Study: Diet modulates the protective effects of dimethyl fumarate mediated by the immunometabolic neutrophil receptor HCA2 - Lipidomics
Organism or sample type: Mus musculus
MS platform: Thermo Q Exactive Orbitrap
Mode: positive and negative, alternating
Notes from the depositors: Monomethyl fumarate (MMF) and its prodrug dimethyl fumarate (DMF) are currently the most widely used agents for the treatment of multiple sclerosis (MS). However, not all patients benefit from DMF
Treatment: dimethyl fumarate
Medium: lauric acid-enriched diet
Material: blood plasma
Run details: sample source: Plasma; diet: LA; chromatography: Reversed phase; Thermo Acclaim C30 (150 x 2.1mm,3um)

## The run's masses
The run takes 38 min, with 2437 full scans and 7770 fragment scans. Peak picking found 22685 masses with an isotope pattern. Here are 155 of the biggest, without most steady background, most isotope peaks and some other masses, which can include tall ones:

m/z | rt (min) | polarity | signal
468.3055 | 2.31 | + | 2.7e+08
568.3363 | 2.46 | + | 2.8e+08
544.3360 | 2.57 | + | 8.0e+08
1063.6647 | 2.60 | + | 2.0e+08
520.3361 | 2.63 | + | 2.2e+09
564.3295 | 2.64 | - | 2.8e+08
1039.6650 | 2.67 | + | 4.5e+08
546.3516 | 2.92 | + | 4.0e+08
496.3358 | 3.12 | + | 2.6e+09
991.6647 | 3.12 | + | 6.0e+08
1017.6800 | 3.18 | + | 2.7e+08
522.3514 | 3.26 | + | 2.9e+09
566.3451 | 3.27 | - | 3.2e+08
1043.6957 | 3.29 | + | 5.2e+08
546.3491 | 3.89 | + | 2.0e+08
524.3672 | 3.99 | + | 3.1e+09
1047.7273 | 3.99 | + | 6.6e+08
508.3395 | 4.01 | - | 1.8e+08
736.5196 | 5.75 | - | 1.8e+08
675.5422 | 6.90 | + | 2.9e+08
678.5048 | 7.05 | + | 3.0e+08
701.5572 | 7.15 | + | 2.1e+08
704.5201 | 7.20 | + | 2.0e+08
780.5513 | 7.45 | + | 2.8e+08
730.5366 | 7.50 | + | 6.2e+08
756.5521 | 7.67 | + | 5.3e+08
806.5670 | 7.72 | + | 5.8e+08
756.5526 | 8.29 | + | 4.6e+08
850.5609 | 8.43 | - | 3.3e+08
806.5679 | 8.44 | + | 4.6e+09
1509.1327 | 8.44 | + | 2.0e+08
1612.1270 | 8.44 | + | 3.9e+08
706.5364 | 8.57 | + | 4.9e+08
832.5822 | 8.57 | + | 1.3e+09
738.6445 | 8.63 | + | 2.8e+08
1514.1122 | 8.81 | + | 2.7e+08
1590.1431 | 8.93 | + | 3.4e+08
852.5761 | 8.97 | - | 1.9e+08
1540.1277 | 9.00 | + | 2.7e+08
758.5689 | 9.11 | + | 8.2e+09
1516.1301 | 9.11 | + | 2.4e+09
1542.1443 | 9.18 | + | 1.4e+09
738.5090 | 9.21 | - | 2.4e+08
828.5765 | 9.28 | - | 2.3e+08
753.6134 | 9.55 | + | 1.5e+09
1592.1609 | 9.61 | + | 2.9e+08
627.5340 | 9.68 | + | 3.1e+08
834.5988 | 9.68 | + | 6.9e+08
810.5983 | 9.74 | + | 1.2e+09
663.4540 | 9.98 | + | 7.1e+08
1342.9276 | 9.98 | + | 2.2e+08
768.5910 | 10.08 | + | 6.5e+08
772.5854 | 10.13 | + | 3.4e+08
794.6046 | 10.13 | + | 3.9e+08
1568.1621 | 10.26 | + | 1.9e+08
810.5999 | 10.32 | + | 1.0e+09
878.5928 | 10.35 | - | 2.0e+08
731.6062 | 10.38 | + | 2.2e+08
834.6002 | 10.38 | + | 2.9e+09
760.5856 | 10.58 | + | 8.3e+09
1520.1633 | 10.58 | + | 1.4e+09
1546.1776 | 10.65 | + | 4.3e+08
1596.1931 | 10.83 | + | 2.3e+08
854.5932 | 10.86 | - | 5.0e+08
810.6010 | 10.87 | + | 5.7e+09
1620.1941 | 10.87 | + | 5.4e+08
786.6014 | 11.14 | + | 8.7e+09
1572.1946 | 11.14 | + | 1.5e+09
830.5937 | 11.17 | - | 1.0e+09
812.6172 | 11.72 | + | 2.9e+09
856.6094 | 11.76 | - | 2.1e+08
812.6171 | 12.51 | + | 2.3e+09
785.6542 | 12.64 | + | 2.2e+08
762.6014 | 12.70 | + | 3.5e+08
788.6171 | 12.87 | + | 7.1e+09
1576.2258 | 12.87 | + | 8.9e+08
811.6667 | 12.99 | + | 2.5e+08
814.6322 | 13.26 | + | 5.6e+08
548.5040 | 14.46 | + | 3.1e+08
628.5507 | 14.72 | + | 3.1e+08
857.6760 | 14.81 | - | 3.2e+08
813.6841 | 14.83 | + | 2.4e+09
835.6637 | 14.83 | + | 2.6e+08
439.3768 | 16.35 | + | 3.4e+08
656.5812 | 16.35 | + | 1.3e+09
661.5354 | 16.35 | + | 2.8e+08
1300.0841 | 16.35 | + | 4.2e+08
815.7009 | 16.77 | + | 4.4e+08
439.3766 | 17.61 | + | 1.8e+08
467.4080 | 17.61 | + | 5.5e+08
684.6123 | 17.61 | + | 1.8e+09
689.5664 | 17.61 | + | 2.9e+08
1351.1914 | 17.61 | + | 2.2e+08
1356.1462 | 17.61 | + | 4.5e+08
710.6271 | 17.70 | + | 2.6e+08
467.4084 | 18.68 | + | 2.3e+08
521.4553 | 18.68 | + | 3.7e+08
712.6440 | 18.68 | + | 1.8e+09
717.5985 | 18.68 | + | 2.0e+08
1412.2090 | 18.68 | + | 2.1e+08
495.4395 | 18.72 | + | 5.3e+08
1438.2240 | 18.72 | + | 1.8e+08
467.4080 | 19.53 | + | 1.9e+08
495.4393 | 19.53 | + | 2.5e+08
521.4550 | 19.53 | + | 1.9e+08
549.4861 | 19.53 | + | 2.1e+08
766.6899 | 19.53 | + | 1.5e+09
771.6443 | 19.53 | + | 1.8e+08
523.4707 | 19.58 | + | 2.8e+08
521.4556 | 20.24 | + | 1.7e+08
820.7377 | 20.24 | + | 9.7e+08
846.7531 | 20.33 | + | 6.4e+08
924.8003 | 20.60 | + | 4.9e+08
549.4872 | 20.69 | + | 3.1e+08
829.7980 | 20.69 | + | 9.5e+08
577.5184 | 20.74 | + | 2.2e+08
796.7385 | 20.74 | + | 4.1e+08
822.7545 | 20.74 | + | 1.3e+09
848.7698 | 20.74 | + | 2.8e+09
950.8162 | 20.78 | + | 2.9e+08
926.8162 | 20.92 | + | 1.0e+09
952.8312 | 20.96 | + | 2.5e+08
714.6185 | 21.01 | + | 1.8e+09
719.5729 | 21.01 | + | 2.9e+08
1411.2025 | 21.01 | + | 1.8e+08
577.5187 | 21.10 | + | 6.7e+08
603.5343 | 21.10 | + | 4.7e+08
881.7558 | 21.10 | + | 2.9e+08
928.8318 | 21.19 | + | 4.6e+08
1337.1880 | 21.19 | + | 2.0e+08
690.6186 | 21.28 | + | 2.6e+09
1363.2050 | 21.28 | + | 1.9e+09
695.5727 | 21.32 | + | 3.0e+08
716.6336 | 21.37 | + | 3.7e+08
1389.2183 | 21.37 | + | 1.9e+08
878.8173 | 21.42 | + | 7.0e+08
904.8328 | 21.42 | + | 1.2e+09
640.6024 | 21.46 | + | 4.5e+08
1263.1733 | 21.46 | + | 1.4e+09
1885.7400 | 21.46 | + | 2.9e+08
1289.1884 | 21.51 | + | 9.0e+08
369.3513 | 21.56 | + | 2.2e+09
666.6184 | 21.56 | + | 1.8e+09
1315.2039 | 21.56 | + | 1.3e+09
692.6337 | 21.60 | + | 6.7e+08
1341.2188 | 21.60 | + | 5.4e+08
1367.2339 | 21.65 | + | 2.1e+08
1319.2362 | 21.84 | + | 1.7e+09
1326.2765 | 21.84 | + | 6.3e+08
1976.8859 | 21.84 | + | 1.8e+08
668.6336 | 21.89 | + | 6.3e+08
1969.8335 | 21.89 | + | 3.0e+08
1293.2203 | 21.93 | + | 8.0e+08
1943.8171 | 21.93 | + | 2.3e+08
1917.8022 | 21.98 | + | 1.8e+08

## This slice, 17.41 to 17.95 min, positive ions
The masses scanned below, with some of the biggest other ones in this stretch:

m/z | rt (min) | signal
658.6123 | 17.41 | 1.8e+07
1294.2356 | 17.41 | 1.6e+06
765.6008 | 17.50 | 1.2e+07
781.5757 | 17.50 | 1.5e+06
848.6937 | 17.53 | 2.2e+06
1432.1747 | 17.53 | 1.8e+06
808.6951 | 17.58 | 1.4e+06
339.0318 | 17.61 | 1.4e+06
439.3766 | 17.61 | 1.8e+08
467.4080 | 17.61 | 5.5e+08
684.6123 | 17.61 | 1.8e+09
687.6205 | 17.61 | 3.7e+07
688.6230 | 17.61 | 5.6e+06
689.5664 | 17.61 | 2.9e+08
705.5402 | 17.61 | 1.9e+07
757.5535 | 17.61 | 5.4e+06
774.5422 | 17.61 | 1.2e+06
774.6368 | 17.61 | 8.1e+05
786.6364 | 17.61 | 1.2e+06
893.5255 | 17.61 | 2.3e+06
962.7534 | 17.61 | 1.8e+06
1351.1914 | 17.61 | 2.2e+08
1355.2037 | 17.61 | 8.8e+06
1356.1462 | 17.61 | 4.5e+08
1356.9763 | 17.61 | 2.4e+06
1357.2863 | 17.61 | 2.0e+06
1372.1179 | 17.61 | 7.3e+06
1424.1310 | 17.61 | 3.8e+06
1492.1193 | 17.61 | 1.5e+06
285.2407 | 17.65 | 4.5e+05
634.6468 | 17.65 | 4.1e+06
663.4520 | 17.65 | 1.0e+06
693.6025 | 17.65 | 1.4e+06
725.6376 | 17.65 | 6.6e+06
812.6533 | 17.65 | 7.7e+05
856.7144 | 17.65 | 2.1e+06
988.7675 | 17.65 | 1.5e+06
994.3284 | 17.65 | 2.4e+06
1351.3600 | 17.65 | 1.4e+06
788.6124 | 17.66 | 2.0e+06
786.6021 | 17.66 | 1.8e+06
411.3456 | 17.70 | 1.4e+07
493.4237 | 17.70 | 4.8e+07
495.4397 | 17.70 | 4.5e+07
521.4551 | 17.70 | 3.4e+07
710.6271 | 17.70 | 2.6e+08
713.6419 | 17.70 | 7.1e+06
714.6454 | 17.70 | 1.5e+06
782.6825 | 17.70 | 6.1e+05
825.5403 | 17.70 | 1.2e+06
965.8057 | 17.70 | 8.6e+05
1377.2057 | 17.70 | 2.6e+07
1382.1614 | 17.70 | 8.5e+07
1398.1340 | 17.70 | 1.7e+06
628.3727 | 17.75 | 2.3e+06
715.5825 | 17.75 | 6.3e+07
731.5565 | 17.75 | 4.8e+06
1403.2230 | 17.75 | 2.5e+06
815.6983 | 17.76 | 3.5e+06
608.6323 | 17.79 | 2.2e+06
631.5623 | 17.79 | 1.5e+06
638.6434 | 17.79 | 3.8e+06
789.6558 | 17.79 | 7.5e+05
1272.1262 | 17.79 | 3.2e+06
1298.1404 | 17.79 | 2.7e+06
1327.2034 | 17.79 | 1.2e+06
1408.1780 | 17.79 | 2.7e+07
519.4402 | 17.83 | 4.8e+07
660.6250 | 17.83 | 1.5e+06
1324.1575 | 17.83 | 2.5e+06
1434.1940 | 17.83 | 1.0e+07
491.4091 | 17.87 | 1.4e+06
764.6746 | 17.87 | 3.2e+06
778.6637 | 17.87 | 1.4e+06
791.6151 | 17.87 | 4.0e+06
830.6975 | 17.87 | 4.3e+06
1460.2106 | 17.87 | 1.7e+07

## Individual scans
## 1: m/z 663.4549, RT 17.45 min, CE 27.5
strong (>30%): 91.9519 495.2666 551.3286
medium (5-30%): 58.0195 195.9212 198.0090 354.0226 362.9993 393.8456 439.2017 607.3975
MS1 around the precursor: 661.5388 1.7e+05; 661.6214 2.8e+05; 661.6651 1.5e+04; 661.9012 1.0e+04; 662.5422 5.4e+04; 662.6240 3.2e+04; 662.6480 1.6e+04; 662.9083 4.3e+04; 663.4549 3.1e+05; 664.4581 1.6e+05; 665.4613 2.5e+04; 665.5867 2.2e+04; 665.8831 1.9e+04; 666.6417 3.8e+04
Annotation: [M+H]+ of C42H63O4P; probably Tris(2,4-di-tert-butylphenyl)phosphate, CC(C)(C)c1ccc(OP(=O)(Oc2ccc(C(C)(C)C)cc2C(C)(C)C)Oc2ccc(C(C)(C)C)cc2C(C)(C)C)c(C(C)(C)C)c1 or a near isomer. Confidence 0.84.
Candidates for C42H63O4P [M+H]+, with the chance of each: Tris(2,4-di-tert-butylphenyl)phosphate, CC(C)(C)c1ccc(OP(=O)(Oc2ccc(C(C)(C)C)cc2C(C)(C)C)Oc2ccc(C(C)(C)C)cc2C(C)(C)C)c(C(C)(C)C)c1, p=37% | tris(3,5-ditert-butylphenyl) phosphate, CC(C)(C)c1cc(OP(=O)(Oc2cc(C(C)(C)C)cc(C(C)(C)C)c2)Oc2cc(C(C)(C)C)cc(C(C)(C)C)c2)cc(C(C)(C)C)c1, p=4% | other, p=59%
Fragment ions: 607.3975: C38H56O4P+ (C4H8 lost) | 551.3286: C34H48O4P+ (C8H16 lost) | 495.2666: C30H40O4P+ (C12H24 lost) | 439.2017: C26H32O4P+

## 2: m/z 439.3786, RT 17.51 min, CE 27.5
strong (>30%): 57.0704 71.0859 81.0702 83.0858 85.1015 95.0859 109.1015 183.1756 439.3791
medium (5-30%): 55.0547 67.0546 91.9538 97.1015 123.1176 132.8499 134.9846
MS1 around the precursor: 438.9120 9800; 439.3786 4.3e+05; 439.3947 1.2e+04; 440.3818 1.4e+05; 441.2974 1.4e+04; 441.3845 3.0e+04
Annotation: C27H51O4+; most likely C27H52O5 as [M+H-H2O]+. No structure assigned. Confidence 0.93. Likely class: Glycerolipids.
Fragment ions: 439.3791: C27H51O4+ precursor | 183.1756: C12H23O+ | 123.1176: C9H15+ | 109.1015: C8H13+ | 97.1015: C7H13+ | 95.0859: C7H11+ | 85.1015: C6H13+ | 83.0858: C6H11+ | 81.0702: C6H9+ | 71.0859: C5H11+ | 67.0546: C5H7+ | 57.0704: C4H9+ | 55.0547: C4H7+

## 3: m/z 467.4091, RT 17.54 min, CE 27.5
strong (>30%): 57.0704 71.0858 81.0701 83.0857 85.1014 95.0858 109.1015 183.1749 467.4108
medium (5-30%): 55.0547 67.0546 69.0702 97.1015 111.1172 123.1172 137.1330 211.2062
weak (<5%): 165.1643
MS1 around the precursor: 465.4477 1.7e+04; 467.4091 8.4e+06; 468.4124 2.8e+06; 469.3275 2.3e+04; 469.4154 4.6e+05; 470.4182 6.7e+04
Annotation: Ion formula probably C29H55O4+.
Fragment ions: 467.4108: C29H55O4+ precursor | 211.2062: C14H27O+ | 183.1749: C12H23O+ | 165.1643: C12H21+ | 137.1330: C10H17+ | 123.1172: C9H15+ | 111.1172: C8H15+ | 109.1015: C8H13+ | 97.1015: C7H13+ | 95.0858: C7H11+ | 85.1014: C6H13+ | 83.0857: C6H11+ | 81.0701: C6H9+ | 71.0858: C5H11+ | 69.0702: C5H9+ | 67.0546: C5H7+ | 57.0704: C4H9+ | 55.0547: C4H7+

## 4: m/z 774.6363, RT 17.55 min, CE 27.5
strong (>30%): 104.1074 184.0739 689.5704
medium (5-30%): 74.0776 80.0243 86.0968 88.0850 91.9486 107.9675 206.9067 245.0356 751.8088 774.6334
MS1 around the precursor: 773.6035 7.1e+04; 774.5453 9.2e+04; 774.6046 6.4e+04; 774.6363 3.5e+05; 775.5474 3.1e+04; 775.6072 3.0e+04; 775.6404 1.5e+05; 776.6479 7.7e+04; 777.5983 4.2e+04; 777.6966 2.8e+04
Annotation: Lipid: PC O-36:1 (C44H88NO7P, [M+H]+).
Fragment ions: 774.6334: C44H89NO7P+ precursor | 689.5704: C43H78O4P+ | 184.0739: C5H15NO4P+ | 104.1074: C5H14NO+ | 86.0968: C5H12N+

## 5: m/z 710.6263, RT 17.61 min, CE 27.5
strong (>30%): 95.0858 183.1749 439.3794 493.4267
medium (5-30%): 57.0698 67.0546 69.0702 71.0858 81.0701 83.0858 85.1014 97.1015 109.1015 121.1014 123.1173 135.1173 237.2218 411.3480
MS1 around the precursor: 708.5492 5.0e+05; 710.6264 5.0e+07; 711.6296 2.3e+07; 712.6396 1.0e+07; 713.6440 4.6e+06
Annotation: triacylglycerol; TG 40:1; C43H80O6; [M+NH4]+. Sum composition; the individual chains are not resolved.
Fragment ions: 493.4267: C31H57O4+ | 439.3794: C27H51O4+ | 411.3480: C25H47O4+ | 237.2218: C16H29O+ | 183.1749: C12H23O+ | 135.1173: C10H15+ | 123.1173: C9H15+ | 121.1014: C9H13+ | 109.1015: C8H13+ | 97.1015: C7H13+ | 95.0858: C7H11+ | 85.1014: C6H13+ | 83.0858: C6H11+ | 81.0701: C6H9+ | 71.0858: C5H11+ | 69.0702: C5H9+ | 67.0546: C5H7+ | 57.0698: C4H9+

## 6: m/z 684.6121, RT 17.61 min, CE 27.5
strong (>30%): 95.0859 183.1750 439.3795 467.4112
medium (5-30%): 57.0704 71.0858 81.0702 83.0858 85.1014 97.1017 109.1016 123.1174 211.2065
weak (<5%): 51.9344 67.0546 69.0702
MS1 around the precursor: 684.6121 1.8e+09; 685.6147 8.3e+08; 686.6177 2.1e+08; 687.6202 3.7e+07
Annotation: [M+NH4]+ of TG 38:0, C41H78O6 (rule-based lipid annotation). Sum composition; the individual chains are not resolved.
Fragment ions: 467.4112: C29H55O4+ | 439.3795: C27H51O4+ | 211.2065: C14H27O+ | 183.1750: C12H23O+ | 123.1174: C9H15+ | 109.1016: C8H13+ | 97.1017: C7H13+ | 95.0859: C7H11+ | 85.1014: C6H13+ | 83.0858: C6H11+ | 81.0702: C6H9+ | 71.0858: C5H11+ | 69.0702: C5H9+ | 67.0546: C5H7+ | 57.0704: C4H9+

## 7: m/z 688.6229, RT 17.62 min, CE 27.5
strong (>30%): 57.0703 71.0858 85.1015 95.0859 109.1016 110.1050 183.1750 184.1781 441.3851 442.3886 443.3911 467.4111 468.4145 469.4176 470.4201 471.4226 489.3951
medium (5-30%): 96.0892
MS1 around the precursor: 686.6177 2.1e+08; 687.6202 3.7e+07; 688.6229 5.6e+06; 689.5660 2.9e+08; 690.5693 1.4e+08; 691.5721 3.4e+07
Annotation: Small ions: 109.1016 C8H13+, 95.0859 C7H11+, 85.1015 C6H13+, 71.0858 C5H11+, 57.0703 C4H9+. Candidate ion formulas, none certain: C44H82NO4+, score 0.50. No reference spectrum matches.

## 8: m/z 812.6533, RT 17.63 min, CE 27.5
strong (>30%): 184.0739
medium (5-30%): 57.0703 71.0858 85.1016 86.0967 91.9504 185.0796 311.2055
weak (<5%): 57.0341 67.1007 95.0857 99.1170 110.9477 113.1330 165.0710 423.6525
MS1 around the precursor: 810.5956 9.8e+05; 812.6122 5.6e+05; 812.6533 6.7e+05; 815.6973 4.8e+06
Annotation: The ion is best explained as C47H91NO7P+.
Fragment ions: 184.0739: C5H15NO4P+ | 165.0710: C13H9+ | 113.1330: C8H17+ | 99.1170: C7H15+ | 95.0857: C7H11+ | 86.0967: C5H12N+ | 85.1016: C6H13+ | 71.0858: C5H11+ | 57.0703: C4H9+ | 57.0341: C3H5O+

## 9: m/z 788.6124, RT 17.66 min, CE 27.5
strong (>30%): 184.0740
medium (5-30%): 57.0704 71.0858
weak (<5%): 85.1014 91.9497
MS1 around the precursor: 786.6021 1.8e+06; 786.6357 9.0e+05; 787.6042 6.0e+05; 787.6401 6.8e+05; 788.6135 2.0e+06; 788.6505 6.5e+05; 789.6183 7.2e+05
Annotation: Lipid: PC 36:1 (C44H86NO8P, [M+H]+). Sum composition; the individual chains are not resolved.
Fragment ions: 184.0740: C5H15NO4P+ | 85.1014: C6H13+ | 71.0858: C5H11+ | 57.0704: C4H9+

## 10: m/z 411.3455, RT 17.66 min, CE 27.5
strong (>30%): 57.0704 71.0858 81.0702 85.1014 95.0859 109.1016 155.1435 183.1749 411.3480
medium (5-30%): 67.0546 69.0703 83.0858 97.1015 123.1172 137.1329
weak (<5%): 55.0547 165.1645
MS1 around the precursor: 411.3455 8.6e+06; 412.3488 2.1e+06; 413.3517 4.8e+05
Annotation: Ion formula probably C25H47O4+.
Fragment ions: 411.3480: C25H47O4+ precursor | 183.1749: C12H23O+ | 165.1645: C12H21+ | 155.1435: C10H19O+ | 137.1329: C10H17+ | 123.1172: C9H15+ | 109.1016: C8H13+ | 97.1015: C7H13+ | 95.0859: C7H11+ | 85.1014: C6H13+ | 83.0858: C6H11+ | 81.0702: C6H9+ | 71.0858: C5H11+ | 69.0703: C5H9+ | 67.0546: C5H7+ | 57.0704: C4H9+ | 55.0547: C4H7+

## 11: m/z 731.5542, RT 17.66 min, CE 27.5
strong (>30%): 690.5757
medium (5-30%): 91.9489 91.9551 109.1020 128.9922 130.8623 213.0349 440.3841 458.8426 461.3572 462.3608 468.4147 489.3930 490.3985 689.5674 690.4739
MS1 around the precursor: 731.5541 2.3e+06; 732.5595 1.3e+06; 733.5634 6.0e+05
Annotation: Comes out with scan 5, and the two masses fit one molecule, C43H80O6, as [M+NH4]+ there and [M+K]+ here. So this ion is probably C43H80KO6+.

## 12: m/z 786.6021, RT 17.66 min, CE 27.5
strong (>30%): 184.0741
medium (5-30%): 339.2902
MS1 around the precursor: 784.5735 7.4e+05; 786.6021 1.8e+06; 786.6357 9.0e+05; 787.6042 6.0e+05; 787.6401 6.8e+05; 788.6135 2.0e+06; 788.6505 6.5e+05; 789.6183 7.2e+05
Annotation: PC 36:2, C44H84NO8P, [M+H]+; phosphatidylcholine by its class-specific fragments. Only the total of carbons and double bonds is known.
Fragment ions: 339.2902: C21H39O3+ | 184.0741: C5H15NO4P+

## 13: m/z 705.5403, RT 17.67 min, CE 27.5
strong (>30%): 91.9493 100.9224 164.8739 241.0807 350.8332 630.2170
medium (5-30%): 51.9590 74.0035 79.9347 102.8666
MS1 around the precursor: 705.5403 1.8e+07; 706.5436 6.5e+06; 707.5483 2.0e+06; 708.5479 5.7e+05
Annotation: Comes out with scan 6, and the two masses fit one molecule, C41H78O6, as [M+NH4]+ there and [M+K]+ here. That would make the ion C41H78KO6+.

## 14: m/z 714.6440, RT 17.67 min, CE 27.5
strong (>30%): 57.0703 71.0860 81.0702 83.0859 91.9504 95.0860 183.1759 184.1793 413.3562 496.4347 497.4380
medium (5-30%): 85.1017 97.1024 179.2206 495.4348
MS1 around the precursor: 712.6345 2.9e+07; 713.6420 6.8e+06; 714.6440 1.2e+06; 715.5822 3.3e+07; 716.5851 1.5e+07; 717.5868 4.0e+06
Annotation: Small ions: 97.1024 C7H13+, 95.0860 C7H11+, 85.1017 C6H13+, 83.0859 C6H11+, 81.0702 C6H9+, 71.0860 C5H11+, 57.0703 C4H9+. Formula: undetermined. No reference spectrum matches.

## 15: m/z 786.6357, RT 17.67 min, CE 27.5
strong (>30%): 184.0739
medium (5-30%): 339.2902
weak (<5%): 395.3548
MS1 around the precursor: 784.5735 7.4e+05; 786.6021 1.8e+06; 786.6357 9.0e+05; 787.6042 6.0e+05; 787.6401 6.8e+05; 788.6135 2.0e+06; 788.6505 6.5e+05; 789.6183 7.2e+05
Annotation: C45H89NO7P+; most likely C45H88NO7P as [M+H]+. No structure assigned. Confidence 0.93. Likely class: Glycerophospholipids.
Fragment ions: 395.3548: C25H47O3+ | 339.2902: C21H39O3+ | 184.0739: C5H15NO4P+

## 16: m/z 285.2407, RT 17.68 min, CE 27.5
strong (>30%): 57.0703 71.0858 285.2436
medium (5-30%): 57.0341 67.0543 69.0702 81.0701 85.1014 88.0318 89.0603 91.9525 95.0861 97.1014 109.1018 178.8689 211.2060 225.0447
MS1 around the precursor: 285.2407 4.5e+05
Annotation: [M+H-H2O]+ of MG 14:0, C17H34O4; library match, given at the level the spectrum supports. Branching and the place of the chain on the backbone are not determined. Class: monoacylglycerol.
Fragment ions: 285.2436: C17H33O3+ precursor | 211.2060: C14H27O+ (C3H6O2 lost) | 109.1018: C8H13+ (C9H20O3 lost) | 97.1014: C7H13+ (C10H20O3 lost) | 95.0861: C7H11+ (C10H22O3 lost) | 85.1014: C6H13+ | 81.0701: C6H9+ | 71.0858: C5H11+ | 69.0702: C5H9+ | 67.0543: C5H7+ | 57.0703: C4H9+ | 57.0341: C3H5O+

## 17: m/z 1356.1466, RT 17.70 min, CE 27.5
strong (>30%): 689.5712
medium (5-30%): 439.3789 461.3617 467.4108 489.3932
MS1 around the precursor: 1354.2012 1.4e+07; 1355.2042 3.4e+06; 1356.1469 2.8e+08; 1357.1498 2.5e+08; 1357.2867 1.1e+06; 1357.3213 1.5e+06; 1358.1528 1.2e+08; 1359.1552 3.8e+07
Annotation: Appears at about the same time as scan 6, and together they fit one molecule, C41H78O6, as [M+NH4]+ there and [2M+Na]+ here. So this ion is probably C82H156NaO12+.

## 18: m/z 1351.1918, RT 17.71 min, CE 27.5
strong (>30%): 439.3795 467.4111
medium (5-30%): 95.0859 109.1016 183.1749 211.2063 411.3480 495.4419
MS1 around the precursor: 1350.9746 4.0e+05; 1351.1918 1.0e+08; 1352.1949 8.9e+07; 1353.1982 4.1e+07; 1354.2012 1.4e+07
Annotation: Elutes with scan 6, and the two masses fit one molecule, C41H78O6, as [M+NH4]+ there and [2M+NH4]+ here. That would make the ion C82H160NO12+.
Fragment ions: 495.4419: C31H59O4+ | 467.4111: C29H55O4+ | 439.3795: C27H51O4+ | 411.3480: C25H47O4+ | 211.2063: C14H27O+ | 183.1749: C12H23O+ | 109.1016: C8H13+ | 95.0859: C7H11+

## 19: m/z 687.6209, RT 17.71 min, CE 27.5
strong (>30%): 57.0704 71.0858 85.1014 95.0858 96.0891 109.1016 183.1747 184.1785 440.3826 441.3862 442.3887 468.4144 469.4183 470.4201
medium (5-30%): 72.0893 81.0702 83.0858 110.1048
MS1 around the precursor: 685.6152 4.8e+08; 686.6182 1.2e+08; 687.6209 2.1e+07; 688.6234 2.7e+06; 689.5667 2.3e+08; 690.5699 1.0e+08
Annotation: Ion formula probably C43H84NaO4+. This ion alone may not settle the call.

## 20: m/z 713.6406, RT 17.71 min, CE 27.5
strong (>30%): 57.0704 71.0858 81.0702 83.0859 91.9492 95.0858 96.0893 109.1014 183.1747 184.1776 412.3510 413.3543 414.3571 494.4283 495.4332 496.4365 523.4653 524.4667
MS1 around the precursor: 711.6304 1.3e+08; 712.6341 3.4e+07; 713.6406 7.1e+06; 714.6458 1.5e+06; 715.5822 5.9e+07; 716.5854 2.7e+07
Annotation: Small ions: 83.0859 C6H11+, 81.0702 C6H9+, 71.0858 C5H11+, 57.0704 C4H9+. Formula: undetermined. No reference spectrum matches.

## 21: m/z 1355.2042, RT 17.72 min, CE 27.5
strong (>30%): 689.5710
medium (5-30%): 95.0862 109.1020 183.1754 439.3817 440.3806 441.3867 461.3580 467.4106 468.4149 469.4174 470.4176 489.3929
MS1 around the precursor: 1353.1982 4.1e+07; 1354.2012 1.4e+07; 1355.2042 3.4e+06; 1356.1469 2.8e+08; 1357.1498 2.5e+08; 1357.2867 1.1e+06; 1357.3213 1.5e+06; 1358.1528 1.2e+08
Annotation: Small ions: 109.1020 C8H13+, 95.0862 C7H11+. Formula: undetermined. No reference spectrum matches.

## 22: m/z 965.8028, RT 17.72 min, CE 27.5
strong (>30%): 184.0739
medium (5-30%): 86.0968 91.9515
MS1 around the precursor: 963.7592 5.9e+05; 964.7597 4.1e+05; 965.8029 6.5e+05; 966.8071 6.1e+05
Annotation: Ion formula probably C57H110N2O7P+.
Fragment ions: 184.0739: C5H15NO4P+ | 86.0968: C5H12N+

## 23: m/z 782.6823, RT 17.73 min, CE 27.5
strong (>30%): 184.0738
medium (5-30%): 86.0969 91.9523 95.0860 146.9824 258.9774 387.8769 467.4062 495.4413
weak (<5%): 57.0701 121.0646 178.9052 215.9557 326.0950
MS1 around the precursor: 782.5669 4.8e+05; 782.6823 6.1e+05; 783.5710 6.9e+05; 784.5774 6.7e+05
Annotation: Small ions: 95.0860 C7H11+, 86.0969 C5H12N+. Formula: undetermined. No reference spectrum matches.

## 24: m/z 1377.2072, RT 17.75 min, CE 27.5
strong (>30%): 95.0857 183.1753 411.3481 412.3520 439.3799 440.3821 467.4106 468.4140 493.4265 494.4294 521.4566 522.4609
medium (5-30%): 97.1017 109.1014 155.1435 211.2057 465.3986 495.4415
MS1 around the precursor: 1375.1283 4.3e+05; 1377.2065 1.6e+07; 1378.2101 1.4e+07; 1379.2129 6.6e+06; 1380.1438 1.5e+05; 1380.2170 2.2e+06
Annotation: Small ions: 97.1017 C7H13+. Formula: undetermined. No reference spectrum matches.

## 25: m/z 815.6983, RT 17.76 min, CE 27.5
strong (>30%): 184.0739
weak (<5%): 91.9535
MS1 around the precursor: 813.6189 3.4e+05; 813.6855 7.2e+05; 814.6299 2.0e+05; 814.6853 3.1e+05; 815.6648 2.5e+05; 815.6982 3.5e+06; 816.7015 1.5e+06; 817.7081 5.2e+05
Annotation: Probably SM 42:2;O2, C47H93N2O6P, as [M+H]+. The selected precursor is its M+2 isotope peak. Confidence 0.74.

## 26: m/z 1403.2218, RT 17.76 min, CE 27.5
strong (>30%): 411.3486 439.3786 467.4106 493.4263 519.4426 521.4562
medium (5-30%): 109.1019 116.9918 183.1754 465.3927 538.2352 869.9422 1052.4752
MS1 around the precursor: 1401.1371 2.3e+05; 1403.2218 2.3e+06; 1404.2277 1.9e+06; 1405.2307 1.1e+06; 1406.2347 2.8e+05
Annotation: Elutes with scan 5, and together they fit one molecule, C43H80O6, as [M+NH4]+ there and [2M+NH4]+ here. That would make the ion C86H164NO12+.
Fragment ions: 519.4426: C33H59O4+ | 493.4263: C31H57O4+ | 467.4106: C29H55O4+ | 465.3927: C29H53O4+ | 439.3786: C27H51O4+ | 411.3486: C25H47O4+ | 183.1754: C12H23O+ | 109.1019: C8H13+

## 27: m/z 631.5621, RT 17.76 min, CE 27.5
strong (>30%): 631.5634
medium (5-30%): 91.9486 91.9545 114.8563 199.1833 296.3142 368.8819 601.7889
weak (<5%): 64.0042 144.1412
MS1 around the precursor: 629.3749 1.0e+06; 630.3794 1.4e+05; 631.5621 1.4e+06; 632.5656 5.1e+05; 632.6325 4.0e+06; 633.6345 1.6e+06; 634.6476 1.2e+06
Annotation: Reads as inorganic or metal-containing ion. Confidence 0.65.

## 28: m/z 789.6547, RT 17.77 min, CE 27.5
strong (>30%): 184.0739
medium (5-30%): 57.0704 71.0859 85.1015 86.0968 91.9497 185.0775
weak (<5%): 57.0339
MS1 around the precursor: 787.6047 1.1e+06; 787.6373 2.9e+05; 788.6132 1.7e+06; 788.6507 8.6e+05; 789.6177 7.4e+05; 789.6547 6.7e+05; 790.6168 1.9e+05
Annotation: Small ions: 86.0968 C5H12N+, 85.1015 C6H13+, 71.0859 C5H11+, 57.0704 C4H9+. Formula: undetermined. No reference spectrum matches. The spectrum may be mixed.

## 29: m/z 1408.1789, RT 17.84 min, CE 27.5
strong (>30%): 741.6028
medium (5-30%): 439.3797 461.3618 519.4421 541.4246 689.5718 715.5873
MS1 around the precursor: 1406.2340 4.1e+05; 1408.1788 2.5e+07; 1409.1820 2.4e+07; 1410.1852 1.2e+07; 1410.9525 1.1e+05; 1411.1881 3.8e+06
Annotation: Ion formula probably C86H160NaO12+. This ion alone may not settle the call. Some main peaks are unassigned, so the spectrum may be mixed.

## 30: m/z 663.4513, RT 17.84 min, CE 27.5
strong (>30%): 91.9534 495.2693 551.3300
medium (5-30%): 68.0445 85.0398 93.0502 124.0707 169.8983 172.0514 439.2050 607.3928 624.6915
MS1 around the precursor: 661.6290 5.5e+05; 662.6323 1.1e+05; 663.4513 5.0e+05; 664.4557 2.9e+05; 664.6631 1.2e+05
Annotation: [M+H]+ of C42H63O4P; probably Tris(2,4-di-tert-butylphenyl)phosphate, CC(C)(C)c1ccc(OP(=O)(Oc2ccc(C(C)(C)C)cc2C(C)(C)C)Oc2ccc(C(C)(C)C)cc2C(C)(C)C)c(C(C)(C)C)c1 or a near isomer. Confidence 0.82.
Candidates for C42H63O4P [M+H]+, with the chance of each: Tris(2,4-di-tert-butylphenyl)phosphate, CC(C)(C)c1ccc(OP(=O)(Oc2ccc(C(C)(C)C)cc2C(C)(C)C)Oc2ccc(C(C)(C)C)cc2C(C)(C)C)c(C(C)(C)C)c1, p=37% | tris(3,5-ditert-butylphenyl) phosphate, CC(C)(C)c1cc(OP(=O)(Oc2cc(C(C)(C)C)cc(C(C)(C)C)c2)Oc2cc(C(C)(C)C)cc(C(C)(C)C)c2)cc(C(C)(C)C)c1, p=7% | other, p=56%
Fragment ions: 607.3928: C38H56O4P+ (C4H8 lost) | 551.3300: C34H48O4P+ (C8H16 lost) | 495.2693: C30H40O4P+ (C12H24 lost) | 439.2050: C26H32O4P+

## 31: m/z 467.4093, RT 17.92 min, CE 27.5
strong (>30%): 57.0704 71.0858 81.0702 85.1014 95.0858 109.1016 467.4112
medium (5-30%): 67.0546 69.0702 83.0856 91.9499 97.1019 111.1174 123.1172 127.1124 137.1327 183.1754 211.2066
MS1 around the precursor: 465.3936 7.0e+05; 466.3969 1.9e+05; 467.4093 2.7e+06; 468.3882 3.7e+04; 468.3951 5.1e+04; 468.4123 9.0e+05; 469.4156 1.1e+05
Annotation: Ion formula probably C29H55O4+.
Fragment ions: 467.4112: C29H55O4+ precursor | 211.2066: C14H27O+ | 183.1754: C12H23O+ | 137.1327: C10H17+ | 127.1124: C8H15O+ | 123.1172: C9H15+ | 111.1174: C8H15+ | 109.1016: C8H13+ | 97.1019: C7H13+ | 95.0858: C7H11+ | 85.1014: C6H13+ | 83.0856: C6H11+ | 81.0702: C6H9+ | 71.0858: C5H11+ | 69.0702: C5H9+ | 67.0546: C5H7+ | 57.0704: C4H9+

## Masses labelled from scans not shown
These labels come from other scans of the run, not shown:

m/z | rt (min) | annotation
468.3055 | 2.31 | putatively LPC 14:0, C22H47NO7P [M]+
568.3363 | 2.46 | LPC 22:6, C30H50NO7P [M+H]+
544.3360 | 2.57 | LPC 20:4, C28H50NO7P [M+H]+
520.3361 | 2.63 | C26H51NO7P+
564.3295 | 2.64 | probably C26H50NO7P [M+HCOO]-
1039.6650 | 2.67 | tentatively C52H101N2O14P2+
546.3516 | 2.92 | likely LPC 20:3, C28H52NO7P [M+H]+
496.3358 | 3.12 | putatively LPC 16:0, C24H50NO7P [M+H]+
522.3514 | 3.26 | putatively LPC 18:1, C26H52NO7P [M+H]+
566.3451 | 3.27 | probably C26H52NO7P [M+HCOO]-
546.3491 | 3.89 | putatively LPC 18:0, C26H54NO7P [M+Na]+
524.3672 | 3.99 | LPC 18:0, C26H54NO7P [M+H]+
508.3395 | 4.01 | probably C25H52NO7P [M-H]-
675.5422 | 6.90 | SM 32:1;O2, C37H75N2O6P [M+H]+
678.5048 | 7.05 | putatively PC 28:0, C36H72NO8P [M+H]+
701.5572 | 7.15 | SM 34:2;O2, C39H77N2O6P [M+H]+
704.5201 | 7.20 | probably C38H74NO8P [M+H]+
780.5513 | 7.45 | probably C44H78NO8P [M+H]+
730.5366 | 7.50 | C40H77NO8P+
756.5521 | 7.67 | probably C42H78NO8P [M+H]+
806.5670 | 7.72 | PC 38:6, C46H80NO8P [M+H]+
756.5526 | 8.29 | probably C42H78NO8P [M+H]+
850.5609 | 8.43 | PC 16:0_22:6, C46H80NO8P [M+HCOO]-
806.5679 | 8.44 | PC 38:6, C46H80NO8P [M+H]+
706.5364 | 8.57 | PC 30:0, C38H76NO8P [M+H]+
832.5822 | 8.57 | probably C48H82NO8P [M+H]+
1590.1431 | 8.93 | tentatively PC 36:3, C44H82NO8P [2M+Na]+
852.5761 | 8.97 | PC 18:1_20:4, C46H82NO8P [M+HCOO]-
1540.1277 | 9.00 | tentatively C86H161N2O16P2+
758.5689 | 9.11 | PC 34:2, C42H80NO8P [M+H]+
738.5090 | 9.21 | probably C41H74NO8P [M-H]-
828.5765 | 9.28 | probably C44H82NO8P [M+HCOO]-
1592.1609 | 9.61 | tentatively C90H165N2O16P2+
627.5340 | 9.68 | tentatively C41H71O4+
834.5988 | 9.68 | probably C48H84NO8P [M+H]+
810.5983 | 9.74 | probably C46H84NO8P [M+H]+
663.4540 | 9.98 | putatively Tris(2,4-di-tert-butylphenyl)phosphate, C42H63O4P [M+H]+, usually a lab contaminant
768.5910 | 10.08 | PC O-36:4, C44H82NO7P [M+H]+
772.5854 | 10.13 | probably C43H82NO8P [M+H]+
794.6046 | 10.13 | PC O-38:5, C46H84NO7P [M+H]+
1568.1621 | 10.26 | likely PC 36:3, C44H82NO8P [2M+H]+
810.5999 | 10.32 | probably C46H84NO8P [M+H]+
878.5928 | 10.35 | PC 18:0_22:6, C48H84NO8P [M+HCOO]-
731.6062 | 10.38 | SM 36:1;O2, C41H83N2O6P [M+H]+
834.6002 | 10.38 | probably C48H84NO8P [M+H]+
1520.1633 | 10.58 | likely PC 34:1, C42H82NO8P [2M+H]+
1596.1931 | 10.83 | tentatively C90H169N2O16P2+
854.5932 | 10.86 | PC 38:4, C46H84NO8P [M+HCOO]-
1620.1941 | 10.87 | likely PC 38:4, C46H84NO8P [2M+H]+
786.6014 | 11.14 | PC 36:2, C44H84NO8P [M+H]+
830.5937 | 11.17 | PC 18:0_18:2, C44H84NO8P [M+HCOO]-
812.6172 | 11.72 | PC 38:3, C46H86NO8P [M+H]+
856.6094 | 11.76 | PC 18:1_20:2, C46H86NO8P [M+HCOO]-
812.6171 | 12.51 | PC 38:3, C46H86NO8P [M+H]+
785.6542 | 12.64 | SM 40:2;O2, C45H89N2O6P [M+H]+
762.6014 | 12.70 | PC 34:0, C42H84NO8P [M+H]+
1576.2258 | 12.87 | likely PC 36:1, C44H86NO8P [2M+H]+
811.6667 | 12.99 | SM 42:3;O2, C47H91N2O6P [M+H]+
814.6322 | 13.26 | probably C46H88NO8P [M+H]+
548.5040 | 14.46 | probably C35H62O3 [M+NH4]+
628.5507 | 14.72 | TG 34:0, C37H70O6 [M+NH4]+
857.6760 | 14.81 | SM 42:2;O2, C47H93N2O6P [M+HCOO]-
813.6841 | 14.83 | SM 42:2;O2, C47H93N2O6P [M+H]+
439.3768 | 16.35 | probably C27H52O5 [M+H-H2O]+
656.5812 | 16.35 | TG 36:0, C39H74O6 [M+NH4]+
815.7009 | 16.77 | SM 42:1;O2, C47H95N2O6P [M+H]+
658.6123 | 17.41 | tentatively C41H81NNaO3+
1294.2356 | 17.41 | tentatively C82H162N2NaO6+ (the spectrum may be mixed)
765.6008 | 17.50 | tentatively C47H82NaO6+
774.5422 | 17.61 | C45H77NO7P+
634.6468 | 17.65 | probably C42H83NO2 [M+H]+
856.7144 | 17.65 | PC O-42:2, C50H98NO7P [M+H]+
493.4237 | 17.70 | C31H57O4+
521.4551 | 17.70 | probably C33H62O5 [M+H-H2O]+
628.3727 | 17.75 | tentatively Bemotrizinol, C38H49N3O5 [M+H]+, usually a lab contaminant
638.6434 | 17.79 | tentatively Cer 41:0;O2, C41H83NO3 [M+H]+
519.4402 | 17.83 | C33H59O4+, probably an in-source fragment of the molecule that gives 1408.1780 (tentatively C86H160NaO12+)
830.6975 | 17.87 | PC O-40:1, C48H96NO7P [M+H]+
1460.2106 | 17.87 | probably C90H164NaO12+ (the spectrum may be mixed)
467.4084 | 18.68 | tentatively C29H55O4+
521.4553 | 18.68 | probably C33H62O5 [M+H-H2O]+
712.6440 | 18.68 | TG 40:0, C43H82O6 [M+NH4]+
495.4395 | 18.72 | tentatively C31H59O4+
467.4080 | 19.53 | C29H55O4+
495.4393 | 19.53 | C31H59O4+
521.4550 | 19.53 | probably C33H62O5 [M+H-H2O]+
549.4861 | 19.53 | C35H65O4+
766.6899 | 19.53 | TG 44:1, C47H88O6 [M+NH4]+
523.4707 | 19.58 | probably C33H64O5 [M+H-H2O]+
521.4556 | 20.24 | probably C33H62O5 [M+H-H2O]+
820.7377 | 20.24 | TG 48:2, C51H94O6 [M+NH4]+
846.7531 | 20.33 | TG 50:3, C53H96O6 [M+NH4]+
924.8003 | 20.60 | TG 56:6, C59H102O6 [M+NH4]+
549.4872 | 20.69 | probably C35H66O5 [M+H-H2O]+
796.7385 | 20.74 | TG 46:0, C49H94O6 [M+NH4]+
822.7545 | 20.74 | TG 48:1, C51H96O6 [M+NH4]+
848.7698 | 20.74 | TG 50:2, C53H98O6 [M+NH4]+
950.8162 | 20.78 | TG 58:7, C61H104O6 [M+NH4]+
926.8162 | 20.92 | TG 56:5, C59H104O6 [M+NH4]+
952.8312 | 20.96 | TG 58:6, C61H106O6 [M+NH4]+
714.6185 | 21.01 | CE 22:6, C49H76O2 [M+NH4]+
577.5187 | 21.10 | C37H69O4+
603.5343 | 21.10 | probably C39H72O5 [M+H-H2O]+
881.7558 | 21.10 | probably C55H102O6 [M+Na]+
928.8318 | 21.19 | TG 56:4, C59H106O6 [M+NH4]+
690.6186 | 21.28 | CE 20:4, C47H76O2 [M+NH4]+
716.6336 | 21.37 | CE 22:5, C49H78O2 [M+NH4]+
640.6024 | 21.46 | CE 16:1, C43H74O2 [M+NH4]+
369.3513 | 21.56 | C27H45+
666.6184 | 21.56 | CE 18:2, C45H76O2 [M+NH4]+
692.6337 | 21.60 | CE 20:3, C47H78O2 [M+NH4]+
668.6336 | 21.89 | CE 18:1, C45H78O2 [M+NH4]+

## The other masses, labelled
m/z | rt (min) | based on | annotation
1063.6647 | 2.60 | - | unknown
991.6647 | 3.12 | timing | probably [2M+H]+ of the molecule that gives 496.3358 (putatively LPC 16:0)
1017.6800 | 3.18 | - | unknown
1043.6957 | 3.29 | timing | probably [2M+H]+ of the molecule that gives 522.3514 (putatively LPC 18:1)
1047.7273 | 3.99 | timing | probably [2M+H]+ of the molecule that gives 524.3672 (LPC 18:0)
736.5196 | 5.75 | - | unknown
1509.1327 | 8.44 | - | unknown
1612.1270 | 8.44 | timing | probably [2M+H]+ of the molecule that gives 806.5679 (PC 38:6)
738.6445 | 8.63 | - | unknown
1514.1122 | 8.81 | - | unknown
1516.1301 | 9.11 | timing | probably [2M+H]+ of the molecule that gives 758.5689 (PC 34:2)
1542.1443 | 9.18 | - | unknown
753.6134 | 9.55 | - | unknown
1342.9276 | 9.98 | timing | probably [2M+NH4]+ of the molecule that gives 663.4540 (putatively Tris(2,4-di-tert-butylphenyl)phosphate), usually a lab contaminant
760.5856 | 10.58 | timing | probably [M+H]+ of the molecule that gives 1520.1633 (likely PC 34:1)
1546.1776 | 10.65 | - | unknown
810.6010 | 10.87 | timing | probably [M+H]+ of the molecule that gives 1620.1941 (likely PC 38:4)
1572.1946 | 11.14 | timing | probably [2M+H]+ of the molecule that gives 786.6014 (PC 36:2)
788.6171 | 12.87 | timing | probably [M+H]+ of the molecule that gives 1576.2258 (likely PC 36:1)
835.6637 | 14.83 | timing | probably [M+Na]+ of the molecule that gives 813.6841 (SM 42:2;O2)
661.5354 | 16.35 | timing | probably [M+Na]+ of the molecule that gives 656.5812 (TG 36:0)
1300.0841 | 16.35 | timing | probably [2M+Na]+ of the molecule that gives 656.5812 (TG 36:0)
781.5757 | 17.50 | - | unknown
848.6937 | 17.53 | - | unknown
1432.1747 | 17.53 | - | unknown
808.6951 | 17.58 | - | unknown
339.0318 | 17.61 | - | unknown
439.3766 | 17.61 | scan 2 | probably C27H52O5 [M+H-H2O]+
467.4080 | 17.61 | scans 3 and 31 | tentatively C29H55O4+
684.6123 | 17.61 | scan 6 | TG 38:0, C41H78O6 [M+NH4]+
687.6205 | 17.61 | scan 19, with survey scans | probably an isotope peak of 684.6123, and not the ion that its scan alone suggests
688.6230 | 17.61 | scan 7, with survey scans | probably an isotope peak of 684.6123
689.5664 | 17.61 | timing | probably [M+Na]+ of the molecule that gives 684.6123 (TG 38:0)
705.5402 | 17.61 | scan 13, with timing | probably [M+K]+ of the molecule that gives 684.6123 (TG 38:0)
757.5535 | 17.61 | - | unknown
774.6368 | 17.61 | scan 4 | PC O-36:1, C44H88NO7P [M+H]+
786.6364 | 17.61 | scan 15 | probably C45H88NO7P [M+H]+
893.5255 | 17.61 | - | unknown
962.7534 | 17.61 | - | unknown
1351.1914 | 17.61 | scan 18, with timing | probably [2M+NH4]+ of the molecule that gives 684.6123 (TG 38:0)
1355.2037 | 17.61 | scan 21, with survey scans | probably an isotope peak of 1351.1914
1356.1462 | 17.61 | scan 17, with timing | probably [2M+Na]+ of the molecule that gives 684.6123 (TG 38:0)
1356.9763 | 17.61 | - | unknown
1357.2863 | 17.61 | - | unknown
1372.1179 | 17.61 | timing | probably [2M+K]+ of the molecule that gives 684.6123 (TG 38:0)
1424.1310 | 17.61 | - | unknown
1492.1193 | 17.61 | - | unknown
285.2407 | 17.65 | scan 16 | putatively MG 14:0, C17H34O4 [M+H-H2O]+
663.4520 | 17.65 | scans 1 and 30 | likely Tris(2,4-di-tert-butylphenyl)phosphate or an isomer, C42H63O4P [M+H]+, usually a lab contaminant
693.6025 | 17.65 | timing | probably [M+H]+ of the molecule that gives 710.6271 (TG 40:1)
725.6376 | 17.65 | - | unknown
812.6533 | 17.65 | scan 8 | C47H91NO7P+
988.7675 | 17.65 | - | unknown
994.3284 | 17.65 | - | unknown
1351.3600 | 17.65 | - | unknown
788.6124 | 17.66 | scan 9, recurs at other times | PC 36:1, C44H86NO8P [M+H]+ (perhaps background, or a peak's tail)
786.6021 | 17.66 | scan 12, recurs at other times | PC 36:2, C44H84NO8P [M+H]+ (perhaps background, or a peak's tail)
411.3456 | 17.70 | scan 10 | tentatively C25H47O4+
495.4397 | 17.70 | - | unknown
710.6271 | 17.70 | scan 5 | TG 40:1, C43H80O6 [M+NH4]+
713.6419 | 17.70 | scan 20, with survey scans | probably an isotope peak of 710.6271
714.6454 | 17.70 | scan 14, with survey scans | probably an isotope peak of 710.6271
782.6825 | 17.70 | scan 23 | unknown
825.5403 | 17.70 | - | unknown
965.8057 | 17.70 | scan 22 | tentatively C57H110N2O7P+
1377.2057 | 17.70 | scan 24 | unknown
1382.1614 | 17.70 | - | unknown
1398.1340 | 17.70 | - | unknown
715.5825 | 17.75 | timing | probably [M+Na]+ of the molecule that gives 710.6271 (TG 40:1)
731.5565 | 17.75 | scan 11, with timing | probably [M+K]+ of the molecule that gives 710.6271 (TG 40:1)
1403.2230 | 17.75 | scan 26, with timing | probably [2M+NH4]+ of the molecule that gives 710.6271 (TG 40:1)
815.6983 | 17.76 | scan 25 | perhaps an isotope peak of C47H94N2O6P+
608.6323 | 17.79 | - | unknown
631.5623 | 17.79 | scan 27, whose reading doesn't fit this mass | unknown
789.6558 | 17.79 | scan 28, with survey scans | probably an isotope peak of 786.6595
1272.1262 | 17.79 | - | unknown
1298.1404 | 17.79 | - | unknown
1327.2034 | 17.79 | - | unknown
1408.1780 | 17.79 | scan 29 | tentatively C86H160NaO12+ (the spectrum may be mixed)
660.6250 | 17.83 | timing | probably [M+Na]+ of the molecule that gives 638.6434 (tentatively Cer 41:0;O2)
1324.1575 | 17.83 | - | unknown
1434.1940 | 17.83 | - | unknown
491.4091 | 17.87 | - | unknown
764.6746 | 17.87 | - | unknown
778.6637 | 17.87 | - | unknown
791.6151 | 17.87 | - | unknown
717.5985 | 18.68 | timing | probably [M+Na]+ of the molecule that gives 712.6440 (TG 40:0)
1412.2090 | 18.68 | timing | probably [2M+Na]+ of the molecule that gives 712.6440 (TG 40:0)
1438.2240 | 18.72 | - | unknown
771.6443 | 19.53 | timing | probably [M+Na]+ of the molecule that gives 766.6899 (TG 44:1)
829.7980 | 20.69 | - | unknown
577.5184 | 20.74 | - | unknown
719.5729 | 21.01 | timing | probably [M+Na]+ of the molecule that gives 714.6185 (CE 22:6)
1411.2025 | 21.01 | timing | probably [2M+NH4]+ of the molecule that gives 714.6185 (CE 22:6)
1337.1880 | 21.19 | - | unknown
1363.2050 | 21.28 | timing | probably [2M+NH4]+ of the molecule that gives 690.6186 (CE 20:4)
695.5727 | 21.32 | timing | probably [M+Na]+ of the molecule that gives 690.6186 (CE 20:4)
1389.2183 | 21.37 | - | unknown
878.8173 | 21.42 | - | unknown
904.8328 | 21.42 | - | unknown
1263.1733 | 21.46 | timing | probably [2M+NH4]+ of the molecule that gives 640.6024 (CE 16:1)
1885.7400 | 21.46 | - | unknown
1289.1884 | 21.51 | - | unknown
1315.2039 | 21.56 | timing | probably [2M+NH4]+ of the molecule that gives 666.6184 (CE 18:2)
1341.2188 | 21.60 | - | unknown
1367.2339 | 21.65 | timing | probably [2M+NH4]+ of the molecule that gives 692.6337 (CE 20:3)
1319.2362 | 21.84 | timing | probably [2M+NH4]+ of the molecule that gives 668.6336 (CE 18:1)
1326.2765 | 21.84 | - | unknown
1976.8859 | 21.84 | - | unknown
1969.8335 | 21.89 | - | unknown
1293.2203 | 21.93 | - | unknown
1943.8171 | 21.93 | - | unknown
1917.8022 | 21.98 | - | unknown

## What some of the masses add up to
- At 3.12 min, 2 masses probably come from one molecule, putatively LPC 16:0 (C24H50NO7P): 496.3358 [M+H]+ and 991.6647 [2M+H]+.
- At 3.26 min, 2 masses probably come from one molecule, putatively LPC 18:1 (C26H52NO7P): 522.3514 [M+H]+ and 1043.6957 [2M+H]+.
- At 3.99 min, 2 masses probably come from one molecule, LPC 18:0 (C26H54NO7P): 524.3672 [M+H]+ and 1047.7273 [2M+H]+.
- At 8.44 min, 2 masses probably come from one molecule, PC 38:6 (C46H80NO8P): 806.5679 [M+H]+ and 1612.1270 [2M+H]+.
- At 9.11 min, 2 masses probably come from one molecule, PC 34:2 (C42H80NO8P): 758.5689 [M+H]+ and 1516.1301 [2M+H]+.
- At 9.98 min, 2 masses probably come from one molecule, putatively Tris(2,4-di-tert-butylphenyl)phosphate (C42H63O4P), usually a lab contaminant: 663.4540 [M+H]+ and 1342.9276 [2M+NH4]+.
- At 10.58 min, 2 masses probably come from one molecule, likely PC 34:1 (C42H82NO8P): 1520.1633 [2M+H]+ and 760.5856 [M+H]+.
- At 10.87 min, 2 masses probably come from one molecule, likely PC 38:4 (C46H84NO8P): 1620.1941 [2M+H]+ and 810.6010 [M+H]+.
- At 11.14 min, 2 masses probably come from one molecule, PC 36:2 (C44H84NO8P): 786.6014 [M+H]+ and 1572.1946 [2M+H]+.
- At 12.87 min, 2 masses probably come from one molecule, likely PC 36:1 (C44H86NO8P): 1576.2258 [2M+H]+ and 788.6171 [M+H]+.
- At 14.83 min, 2 masses probably come from one molecule, SM 42:2;O2 (C47H93N2O6P): 813.6841 [M+H]+ and 835.6637 [M+Na]+.
- At 16.35 min, 3 masses probably come from one molecule, TG 36:0 (C39H74O6): 656.5812 [M+NH4]+, 661.5354 [M+Na]+ and 1300.0841 [2M+Na]+.
- At 17.61 min, 6 masses probably come from one molecule, TG 38:0 (C41H78O6): 684.6123 [M+NH4]+, 689.5664 [M+Na]+, 705.5402 [M+K]+, 1356.1462 [2M+Na]+, 1351.1914 [2M+NH4]+ and 1372.1179 [2M+K]+.
- At 17.70 min, 5 masses probably come from one molecule, TG 40:1 (C43H80O6): 710.6271 [M+NH4]+, 693.6025 [M+H]+, 715.5825 [M+Na]+, 731.5565 [M+K]+ and 1403.2230 [2M+NH4]+.
- At 17.79 min, 2 masses probably come from one molecule, tentatively Cer 41:0;O2 (C41H83NO3): 638.6434 [M+H]+ and 660.6250 [M+Na]+.
- At 18.68 min, 3 masses probably come from one molecule, TG 40:0 (C43H82O6): 712.6440 [M+NH4]+, 717.5985 [M+Na]+ and 1412.2090 [2M+Na]+.
- At 19.53 min, 2 masses probably come from one molecule, TG 44:1 (C47H88O6): 766.6899 [M+NH4]+ and 771.6443 [M+Na]+.
- At 21.01 min, 3 masses probably come from one molecule, CE 22:6 (C49H76O2): 714.6185 [M+NH4]+, 719.5729 [M+Na]+ and 1411.2025 [2M+NH4]+.
- At 21.28 min, 3 masses probably come from one molecule, CE 20:4 (C47H76O2): 690.6186 [M+NH4]+, 695.5727 [M+Na]+ and 1363.2050 [2M+NH4]+.
- At 21.46 min, 2 masses probably come from one molecule, CE 16:1 (C43H74O2): 640.6024 [M+NH4]+ and 1263.1733 [2M+NH4]+.
- At 21.56 min, 2 masses probably come from one molecule, CE 18:2 (C45H76O2): 666.6184 [M+NH4]+ and 1315.2039 [2M+NH4]+.
- At 21.60 min, 2 masses probably come from one molecule, CE 20:3 (C47H78O2): 692.6337 [M+NH4]+ and 1367.2339 [2M+NH4]+.
- At 21.89 min, 2 masses probably come from one molecule, CE 18:1 (C45H78O2): 668.6336 [M+NH4]+ and 1319.2362 [2M+NH4]+.